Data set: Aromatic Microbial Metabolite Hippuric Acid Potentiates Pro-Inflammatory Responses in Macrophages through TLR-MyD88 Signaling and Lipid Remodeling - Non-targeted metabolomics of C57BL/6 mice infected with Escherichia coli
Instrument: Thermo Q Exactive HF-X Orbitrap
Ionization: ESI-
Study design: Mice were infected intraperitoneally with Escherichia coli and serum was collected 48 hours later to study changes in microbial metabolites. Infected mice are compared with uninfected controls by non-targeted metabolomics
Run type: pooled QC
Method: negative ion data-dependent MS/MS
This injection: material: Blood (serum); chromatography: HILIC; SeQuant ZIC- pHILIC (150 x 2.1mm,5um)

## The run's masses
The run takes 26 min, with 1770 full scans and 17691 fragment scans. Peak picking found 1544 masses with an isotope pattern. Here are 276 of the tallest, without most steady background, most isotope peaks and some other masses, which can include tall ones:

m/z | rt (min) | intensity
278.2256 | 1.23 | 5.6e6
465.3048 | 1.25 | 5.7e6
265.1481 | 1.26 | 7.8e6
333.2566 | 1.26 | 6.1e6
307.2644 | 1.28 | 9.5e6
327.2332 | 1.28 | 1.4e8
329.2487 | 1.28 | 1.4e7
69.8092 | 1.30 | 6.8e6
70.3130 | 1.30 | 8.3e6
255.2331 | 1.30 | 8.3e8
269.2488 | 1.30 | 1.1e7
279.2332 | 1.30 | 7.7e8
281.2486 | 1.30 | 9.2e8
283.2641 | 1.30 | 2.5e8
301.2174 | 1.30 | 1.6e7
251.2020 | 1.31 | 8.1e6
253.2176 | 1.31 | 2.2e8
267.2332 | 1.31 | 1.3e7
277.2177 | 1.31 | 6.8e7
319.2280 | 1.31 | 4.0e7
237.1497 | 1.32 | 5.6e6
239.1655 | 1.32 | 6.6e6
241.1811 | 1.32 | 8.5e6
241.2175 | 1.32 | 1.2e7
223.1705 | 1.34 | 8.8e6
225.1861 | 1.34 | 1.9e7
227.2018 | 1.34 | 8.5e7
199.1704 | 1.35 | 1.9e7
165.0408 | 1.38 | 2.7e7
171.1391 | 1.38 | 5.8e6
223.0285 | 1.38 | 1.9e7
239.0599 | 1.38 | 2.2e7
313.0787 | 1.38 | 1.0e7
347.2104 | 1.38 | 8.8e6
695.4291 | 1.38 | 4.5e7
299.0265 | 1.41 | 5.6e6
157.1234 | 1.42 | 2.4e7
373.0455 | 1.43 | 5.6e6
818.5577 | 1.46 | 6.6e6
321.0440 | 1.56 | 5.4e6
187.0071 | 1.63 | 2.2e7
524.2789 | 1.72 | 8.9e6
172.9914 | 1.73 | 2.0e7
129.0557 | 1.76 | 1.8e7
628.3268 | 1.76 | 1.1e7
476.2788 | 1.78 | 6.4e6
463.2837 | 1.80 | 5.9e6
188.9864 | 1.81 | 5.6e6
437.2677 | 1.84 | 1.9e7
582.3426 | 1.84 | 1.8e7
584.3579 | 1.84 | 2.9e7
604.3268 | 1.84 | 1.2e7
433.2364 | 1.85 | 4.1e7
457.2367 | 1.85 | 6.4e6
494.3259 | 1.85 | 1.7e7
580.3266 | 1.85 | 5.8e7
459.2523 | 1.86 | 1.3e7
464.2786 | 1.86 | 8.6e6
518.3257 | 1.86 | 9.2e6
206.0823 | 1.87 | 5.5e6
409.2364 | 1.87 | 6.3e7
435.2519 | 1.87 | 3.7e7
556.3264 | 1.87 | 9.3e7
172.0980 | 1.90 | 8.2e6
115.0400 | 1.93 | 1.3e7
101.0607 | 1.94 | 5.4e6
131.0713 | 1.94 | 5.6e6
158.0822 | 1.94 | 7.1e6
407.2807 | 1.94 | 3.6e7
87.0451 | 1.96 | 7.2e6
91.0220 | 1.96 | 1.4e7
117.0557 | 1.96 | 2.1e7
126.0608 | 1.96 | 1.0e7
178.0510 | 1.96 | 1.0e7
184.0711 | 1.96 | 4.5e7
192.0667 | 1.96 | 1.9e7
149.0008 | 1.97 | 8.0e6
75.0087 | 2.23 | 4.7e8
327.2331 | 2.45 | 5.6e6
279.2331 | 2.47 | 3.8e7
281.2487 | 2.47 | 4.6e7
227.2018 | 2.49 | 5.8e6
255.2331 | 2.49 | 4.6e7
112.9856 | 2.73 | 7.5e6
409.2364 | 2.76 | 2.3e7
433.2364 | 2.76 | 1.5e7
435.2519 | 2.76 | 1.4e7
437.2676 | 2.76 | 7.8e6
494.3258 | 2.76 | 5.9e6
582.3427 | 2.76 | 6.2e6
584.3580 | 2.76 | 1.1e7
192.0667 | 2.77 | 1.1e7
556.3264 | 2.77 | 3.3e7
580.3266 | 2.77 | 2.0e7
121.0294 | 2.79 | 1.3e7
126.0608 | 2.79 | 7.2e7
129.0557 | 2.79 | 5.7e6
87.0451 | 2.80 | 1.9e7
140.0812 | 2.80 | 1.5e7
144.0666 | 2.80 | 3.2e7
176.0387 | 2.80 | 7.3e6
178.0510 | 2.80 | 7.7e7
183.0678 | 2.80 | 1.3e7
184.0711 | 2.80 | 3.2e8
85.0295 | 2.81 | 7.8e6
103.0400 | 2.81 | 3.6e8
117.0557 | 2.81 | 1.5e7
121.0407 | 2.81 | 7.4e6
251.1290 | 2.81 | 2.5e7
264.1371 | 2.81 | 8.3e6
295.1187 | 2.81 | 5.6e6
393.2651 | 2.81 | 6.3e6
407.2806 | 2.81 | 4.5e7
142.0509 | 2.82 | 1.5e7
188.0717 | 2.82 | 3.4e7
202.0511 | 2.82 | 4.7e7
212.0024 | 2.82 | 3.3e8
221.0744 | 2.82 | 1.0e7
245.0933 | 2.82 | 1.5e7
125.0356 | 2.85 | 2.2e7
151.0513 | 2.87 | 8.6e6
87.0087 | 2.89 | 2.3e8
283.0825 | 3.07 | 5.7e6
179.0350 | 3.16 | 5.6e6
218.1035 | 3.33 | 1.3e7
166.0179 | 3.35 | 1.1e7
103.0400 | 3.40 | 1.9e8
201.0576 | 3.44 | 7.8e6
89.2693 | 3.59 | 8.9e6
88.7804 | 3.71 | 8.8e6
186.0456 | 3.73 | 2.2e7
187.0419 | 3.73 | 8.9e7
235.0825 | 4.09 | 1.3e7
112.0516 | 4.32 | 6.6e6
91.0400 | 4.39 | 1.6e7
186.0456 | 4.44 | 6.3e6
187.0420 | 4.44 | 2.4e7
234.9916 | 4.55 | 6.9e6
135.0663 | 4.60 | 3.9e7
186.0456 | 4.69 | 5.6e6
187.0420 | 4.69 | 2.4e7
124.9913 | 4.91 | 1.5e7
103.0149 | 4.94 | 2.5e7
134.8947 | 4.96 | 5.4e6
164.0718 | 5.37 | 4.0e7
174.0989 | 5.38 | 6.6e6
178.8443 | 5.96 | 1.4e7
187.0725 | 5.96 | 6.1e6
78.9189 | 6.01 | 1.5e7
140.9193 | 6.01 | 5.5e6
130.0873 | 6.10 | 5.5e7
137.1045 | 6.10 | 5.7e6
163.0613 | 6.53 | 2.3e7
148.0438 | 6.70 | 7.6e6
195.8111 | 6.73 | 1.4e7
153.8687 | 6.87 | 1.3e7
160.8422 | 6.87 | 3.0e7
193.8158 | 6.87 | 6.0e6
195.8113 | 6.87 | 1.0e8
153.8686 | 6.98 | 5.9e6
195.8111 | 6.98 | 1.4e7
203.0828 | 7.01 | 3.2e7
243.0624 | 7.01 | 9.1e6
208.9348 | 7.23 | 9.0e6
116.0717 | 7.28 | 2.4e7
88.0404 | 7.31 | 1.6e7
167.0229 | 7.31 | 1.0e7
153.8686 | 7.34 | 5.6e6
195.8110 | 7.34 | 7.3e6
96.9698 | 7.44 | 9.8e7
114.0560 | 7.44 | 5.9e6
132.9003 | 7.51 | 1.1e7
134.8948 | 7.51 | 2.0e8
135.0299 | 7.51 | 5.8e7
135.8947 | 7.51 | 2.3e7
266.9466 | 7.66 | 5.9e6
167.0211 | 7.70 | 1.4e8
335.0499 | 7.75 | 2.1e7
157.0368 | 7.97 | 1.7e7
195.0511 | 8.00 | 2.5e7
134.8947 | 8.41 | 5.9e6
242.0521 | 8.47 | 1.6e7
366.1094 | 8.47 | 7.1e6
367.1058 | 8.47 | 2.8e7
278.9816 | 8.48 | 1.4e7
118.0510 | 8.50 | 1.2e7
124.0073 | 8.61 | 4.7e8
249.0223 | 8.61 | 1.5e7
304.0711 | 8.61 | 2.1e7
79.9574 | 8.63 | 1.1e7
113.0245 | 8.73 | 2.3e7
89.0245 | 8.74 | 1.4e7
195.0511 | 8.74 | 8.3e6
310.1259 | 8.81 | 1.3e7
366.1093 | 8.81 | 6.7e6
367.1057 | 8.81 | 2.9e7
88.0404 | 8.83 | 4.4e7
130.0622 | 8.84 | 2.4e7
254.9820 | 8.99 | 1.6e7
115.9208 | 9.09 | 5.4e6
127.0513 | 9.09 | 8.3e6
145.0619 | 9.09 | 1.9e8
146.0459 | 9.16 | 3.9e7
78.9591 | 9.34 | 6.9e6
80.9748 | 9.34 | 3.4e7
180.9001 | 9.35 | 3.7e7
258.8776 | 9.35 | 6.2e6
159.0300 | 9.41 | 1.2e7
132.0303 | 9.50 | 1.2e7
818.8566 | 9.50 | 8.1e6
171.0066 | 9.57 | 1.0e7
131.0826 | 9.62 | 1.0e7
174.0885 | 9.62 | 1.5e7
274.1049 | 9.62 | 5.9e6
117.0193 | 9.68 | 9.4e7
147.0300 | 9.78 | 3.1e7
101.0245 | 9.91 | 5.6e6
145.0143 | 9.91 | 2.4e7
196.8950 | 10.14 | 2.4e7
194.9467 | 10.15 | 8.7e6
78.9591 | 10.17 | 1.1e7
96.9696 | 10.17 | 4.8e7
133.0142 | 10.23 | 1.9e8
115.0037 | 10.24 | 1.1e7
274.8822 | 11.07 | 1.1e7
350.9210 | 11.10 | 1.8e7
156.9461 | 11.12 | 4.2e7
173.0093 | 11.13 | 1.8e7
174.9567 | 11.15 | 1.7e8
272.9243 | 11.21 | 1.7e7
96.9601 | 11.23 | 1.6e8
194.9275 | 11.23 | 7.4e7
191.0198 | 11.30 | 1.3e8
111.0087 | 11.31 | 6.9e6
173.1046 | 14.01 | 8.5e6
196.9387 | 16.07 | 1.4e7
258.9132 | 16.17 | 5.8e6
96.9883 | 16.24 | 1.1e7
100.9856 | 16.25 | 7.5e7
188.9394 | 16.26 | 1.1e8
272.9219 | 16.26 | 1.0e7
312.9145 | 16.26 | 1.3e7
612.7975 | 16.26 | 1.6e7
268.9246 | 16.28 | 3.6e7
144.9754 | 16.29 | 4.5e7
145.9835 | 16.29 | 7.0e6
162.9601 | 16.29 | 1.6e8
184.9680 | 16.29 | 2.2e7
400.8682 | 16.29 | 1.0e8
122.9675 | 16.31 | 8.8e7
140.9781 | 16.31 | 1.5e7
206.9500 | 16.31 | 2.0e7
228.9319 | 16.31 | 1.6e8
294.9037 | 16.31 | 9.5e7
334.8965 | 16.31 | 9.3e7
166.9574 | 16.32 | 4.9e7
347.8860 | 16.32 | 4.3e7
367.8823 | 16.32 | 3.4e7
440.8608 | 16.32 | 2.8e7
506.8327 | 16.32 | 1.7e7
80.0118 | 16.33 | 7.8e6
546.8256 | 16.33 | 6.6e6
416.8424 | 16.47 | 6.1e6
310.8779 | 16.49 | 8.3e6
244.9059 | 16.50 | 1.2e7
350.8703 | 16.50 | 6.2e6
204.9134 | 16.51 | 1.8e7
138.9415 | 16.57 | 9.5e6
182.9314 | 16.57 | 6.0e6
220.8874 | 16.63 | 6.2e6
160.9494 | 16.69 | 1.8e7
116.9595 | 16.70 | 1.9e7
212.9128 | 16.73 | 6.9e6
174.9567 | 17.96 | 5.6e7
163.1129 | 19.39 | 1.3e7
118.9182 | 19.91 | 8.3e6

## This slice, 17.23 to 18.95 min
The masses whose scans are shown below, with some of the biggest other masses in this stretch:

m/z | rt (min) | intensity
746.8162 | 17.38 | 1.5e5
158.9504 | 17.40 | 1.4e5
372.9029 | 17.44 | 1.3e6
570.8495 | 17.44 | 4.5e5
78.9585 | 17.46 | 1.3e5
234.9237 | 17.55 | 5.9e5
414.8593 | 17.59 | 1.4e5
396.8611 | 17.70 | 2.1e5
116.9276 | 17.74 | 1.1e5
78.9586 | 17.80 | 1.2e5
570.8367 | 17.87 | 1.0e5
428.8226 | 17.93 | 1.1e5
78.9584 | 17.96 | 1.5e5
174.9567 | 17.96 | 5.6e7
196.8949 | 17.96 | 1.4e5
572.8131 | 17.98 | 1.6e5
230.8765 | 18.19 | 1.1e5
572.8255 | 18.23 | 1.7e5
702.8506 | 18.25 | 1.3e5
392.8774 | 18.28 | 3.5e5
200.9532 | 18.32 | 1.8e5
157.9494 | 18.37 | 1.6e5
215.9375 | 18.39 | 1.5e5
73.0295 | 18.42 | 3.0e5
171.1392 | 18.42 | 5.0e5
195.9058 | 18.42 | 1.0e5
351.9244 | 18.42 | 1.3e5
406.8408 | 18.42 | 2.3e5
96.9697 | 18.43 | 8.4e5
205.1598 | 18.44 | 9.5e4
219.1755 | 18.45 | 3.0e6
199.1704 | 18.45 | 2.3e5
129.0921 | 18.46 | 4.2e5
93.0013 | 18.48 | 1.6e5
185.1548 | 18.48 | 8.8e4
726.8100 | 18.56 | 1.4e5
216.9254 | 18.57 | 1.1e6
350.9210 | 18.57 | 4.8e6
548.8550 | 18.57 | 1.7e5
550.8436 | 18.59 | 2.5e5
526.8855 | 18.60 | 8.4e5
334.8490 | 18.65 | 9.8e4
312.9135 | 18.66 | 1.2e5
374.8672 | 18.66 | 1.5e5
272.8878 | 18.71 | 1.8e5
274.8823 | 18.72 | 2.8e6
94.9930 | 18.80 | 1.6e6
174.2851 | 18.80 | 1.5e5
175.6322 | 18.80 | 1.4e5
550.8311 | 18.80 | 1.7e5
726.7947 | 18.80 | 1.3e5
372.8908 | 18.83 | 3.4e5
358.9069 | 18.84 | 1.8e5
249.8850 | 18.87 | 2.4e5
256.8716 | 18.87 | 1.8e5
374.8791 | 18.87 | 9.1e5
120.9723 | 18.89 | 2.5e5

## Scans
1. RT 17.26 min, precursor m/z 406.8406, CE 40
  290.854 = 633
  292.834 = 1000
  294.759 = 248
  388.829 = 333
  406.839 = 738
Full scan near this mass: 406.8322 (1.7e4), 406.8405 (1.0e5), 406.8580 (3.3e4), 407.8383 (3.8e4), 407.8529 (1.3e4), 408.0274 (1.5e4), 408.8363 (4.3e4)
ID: Likely inorganic or metal-containing ion. Estimated probability 0.65.

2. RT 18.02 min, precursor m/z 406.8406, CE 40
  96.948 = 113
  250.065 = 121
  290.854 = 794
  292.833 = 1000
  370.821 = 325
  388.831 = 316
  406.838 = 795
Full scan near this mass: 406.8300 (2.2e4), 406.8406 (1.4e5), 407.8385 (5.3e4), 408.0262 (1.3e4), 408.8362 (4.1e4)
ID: Likely inorganic or metal-containing ion. Estimated probability 0.80.

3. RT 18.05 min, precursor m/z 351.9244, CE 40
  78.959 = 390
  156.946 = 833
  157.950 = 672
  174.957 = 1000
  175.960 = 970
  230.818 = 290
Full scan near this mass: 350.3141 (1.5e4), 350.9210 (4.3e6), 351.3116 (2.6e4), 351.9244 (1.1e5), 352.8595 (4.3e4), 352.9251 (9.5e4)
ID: Likely inorganic or metal-containing ion. Estimated probability 0.80.

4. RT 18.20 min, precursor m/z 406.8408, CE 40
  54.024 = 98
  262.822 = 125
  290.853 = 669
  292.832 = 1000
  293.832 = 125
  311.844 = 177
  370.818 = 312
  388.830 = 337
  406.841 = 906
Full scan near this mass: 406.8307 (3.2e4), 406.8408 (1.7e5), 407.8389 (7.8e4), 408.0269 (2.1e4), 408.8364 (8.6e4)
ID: Likely inorganic or metal-containing ion. Estimated probability 0.80.

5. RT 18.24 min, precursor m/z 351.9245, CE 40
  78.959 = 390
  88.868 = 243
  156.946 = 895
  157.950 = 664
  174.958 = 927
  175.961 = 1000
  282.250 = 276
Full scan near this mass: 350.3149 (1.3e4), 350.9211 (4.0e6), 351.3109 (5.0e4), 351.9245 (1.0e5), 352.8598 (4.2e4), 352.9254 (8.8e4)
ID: Likely inorganic or metal-containing ion. Estimated probability 0.80.

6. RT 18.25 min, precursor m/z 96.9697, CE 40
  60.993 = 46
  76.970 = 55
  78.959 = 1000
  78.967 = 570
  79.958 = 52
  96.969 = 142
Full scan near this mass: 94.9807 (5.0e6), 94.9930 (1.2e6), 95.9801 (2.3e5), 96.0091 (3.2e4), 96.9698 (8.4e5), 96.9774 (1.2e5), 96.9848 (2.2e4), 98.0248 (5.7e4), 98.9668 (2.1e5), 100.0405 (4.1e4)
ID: Likely inorganic or metal-containing ion. Estimated probability 0.80.

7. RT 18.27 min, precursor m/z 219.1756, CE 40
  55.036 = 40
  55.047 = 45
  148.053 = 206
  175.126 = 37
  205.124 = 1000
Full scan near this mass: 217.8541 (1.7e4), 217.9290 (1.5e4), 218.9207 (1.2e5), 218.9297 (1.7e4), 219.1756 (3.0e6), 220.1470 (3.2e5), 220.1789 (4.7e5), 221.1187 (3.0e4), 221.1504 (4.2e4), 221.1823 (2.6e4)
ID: Ion formula probably C15H23O-. Much of the strong signal is not assigned to this ion.

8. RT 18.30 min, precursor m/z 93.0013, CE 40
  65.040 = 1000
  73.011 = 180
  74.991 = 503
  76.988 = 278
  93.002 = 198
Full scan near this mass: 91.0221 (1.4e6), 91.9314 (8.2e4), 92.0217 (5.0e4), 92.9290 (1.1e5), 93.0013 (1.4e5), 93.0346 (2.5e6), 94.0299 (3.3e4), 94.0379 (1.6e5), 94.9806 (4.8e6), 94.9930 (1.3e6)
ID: Ion formula probably C2H5O2S-. This ion alone may not settle the call. The spectrum may be mixed.

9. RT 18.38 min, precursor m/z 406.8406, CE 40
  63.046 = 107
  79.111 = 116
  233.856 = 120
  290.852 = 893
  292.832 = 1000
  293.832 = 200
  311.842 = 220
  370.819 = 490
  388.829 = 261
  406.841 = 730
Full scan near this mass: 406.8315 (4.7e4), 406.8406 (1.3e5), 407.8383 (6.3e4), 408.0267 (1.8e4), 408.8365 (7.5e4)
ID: Likely inorganic or metal-containing ion. Estimated probability 0.80.

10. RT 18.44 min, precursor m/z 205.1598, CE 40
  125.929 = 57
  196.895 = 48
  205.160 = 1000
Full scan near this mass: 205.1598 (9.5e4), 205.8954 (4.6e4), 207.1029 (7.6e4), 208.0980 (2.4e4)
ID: The ion is C14H21O-. This scan alone may not settle the call.

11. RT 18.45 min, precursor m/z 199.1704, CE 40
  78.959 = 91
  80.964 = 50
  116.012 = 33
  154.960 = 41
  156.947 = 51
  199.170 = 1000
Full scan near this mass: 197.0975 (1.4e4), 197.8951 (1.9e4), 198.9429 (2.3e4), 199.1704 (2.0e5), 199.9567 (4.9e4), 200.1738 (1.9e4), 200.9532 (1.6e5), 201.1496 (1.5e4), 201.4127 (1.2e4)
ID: Ion formula probably C12H23O2-.

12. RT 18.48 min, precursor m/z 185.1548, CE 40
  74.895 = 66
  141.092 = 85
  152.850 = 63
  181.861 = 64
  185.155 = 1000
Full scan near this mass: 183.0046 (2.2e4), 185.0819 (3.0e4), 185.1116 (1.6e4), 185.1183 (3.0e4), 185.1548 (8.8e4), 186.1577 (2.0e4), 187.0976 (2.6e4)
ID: Ion C11H21O2-, likely [M-H]- of C11H22O2; structure open.

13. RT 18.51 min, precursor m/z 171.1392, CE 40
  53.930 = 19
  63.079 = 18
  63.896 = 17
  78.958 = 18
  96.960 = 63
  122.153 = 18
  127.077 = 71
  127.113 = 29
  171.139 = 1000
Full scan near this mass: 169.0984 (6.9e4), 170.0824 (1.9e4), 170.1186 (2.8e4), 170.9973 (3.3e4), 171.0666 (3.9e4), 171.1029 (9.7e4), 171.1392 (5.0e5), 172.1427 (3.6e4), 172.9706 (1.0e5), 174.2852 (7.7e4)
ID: The ion is C10H19O2-. This scan alone may not settle the call.

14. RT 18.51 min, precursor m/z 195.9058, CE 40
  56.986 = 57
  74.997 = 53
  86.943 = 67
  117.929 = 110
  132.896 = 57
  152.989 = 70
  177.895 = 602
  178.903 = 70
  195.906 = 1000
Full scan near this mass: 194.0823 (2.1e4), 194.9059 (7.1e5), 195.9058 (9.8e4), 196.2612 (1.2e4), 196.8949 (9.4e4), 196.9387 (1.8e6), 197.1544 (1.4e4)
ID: Likely inorganic or metal-containing ion. Estimated probability 0.80.

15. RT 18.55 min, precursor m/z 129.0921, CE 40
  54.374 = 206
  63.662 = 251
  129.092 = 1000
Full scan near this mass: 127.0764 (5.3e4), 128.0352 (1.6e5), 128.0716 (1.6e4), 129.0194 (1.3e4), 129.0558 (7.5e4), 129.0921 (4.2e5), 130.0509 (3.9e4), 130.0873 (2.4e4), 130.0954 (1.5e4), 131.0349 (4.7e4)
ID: The ion is C7H13O2-. This scan alone may not settle the call.

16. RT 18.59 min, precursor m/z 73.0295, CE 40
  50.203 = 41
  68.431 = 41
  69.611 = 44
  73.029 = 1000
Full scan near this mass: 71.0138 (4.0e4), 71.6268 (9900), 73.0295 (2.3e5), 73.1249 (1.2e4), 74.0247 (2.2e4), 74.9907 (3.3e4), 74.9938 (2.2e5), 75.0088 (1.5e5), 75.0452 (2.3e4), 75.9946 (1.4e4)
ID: Ion formula probably C3H5O2-. May be an in-source fragment.

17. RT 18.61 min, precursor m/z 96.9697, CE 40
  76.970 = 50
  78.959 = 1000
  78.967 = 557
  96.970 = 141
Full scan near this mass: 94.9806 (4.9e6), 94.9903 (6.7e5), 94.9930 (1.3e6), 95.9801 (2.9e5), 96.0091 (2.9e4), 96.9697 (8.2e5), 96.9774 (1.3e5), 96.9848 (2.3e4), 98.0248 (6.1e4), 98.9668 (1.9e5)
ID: Likely inorganic or metal-containing ion. This scan alone may not settle the call. Estimated probability 0.78.

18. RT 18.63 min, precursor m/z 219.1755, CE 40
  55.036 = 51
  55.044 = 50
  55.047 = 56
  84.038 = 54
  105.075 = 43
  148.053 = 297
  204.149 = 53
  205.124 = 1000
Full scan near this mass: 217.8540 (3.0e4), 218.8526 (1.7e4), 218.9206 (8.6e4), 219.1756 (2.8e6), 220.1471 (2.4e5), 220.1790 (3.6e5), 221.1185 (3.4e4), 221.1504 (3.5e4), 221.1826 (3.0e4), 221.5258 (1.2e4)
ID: Ion formula probably C15H23O-. Much of the strong signal is not assigned to this ion.

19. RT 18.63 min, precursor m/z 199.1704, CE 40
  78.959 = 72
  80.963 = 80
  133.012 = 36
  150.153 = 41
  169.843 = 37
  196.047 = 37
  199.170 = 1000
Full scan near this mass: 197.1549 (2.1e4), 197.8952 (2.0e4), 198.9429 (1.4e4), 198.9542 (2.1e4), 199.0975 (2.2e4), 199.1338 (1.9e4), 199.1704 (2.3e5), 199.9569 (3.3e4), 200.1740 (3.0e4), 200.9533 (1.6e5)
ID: Ion formula probably C12H23O2-.

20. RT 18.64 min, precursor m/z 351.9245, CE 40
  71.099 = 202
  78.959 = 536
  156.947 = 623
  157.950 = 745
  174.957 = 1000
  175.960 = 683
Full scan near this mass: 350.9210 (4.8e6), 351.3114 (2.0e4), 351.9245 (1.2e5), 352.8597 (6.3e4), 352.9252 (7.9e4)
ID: Likely inorganic or metal-containing ion. Estimated probability 0.80.

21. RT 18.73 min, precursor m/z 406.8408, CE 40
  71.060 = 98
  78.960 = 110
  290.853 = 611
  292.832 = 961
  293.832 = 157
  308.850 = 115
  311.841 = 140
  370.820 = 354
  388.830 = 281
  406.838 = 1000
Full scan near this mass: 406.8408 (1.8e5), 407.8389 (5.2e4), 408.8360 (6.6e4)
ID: Likely inorganic or metal-containing ion. Estimated probability 0.80.

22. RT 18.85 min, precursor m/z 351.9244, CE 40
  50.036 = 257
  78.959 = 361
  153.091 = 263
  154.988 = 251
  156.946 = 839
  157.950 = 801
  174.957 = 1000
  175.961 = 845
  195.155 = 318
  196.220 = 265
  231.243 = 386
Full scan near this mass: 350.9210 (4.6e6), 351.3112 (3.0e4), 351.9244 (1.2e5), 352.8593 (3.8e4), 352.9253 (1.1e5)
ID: Likely inorganic or metal-containing ion. Estimated probability 0.80.

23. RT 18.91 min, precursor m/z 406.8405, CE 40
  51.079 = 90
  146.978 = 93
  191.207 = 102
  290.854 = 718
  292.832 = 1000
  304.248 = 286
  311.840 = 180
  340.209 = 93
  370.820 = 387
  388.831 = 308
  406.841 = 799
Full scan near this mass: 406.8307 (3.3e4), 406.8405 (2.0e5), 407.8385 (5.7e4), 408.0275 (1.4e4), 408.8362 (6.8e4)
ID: Likely inorganic or metal-containing ion. Estimated probability 0.80.

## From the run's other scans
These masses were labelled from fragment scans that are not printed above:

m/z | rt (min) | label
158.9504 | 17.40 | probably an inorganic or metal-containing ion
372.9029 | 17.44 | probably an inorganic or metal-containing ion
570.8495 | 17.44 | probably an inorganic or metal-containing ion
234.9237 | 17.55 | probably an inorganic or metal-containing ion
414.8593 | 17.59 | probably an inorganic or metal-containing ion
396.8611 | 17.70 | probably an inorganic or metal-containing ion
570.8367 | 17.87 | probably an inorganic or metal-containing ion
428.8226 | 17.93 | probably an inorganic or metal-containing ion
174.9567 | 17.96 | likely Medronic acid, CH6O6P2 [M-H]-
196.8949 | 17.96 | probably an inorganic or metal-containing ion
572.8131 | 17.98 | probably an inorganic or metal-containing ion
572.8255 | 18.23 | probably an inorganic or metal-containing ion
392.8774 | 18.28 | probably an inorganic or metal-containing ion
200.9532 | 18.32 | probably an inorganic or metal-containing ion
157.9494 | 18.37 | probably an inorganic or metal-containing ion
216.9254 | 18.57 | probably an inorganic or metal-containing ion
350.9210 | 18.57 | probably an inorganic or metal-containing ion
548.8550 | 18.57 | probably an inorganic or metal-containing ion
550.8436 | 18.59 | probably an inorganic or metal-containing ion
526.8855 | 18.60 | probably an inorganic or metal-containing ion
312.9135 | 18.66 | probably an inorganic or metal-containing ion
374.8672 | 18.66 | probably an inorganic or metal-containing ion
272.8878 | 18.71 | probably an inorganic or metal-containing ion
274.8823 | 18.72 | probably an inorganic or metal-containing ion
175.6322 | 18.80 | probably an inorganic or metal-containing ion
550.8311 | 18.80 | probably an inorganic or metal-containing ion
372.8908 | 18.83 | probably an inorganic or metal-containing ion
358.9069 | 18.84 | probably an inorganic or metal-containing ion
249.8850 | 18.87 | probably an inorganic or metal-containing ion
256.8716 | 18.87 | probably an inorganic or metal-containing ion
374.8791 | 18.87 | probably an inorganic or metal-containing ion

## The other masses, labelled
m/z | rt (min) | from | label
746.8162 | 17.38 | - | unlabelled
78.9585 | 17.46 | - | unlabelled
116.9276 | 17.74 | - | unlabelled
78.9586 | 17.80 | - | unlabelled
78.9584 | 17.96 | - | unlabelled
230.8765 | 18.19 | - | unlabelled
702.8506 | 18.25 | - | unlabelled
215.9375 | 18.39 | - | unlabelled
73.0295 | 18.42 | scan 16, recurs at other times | tentatively C3H5O2- (perhaps background, or a peak's tail)
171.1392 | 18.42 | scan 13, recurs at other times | probably C10H19O2- (perhaps background, or a peak's tail)
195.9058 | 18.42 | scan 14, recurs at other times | probably an inorganic or metal-containing ion (perhaps background, or a peak's tail)
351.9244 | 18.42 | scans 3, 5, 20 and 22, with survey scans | probably an isotope peak of 350.9210
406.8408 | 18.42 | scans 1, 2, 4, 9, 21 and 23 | probably an inorganic or metal-containing ion
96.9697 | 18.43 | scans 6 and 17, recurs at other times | probably an inorganic or metal-containing ion (perhaps background, or a peak's tail)
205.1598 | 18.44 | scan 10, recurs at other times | probably C14H21O- (perhaps background, or a peak's tail)
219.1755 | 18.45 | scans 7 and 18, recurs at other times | tentatively C15H23O- (the spectrum may be mixed) (perhaps background, or a peak's tail)
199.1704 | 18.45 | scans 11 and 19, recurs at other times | tentatively C12H23O2- (perhaps background, or a peak's tail)
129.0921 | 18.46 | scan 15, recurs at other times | probably C7H13O2- (perhaps background, or a peak's tail)
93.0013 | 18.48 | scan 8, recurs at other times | tentatively C2H5O2S- (the spectrum may be mixed) (perhaps background, or a peak's tail)
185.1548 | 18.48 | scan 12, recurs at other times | probably C11H22O2 [M-H]- (perhaps background, or a peak's tail)
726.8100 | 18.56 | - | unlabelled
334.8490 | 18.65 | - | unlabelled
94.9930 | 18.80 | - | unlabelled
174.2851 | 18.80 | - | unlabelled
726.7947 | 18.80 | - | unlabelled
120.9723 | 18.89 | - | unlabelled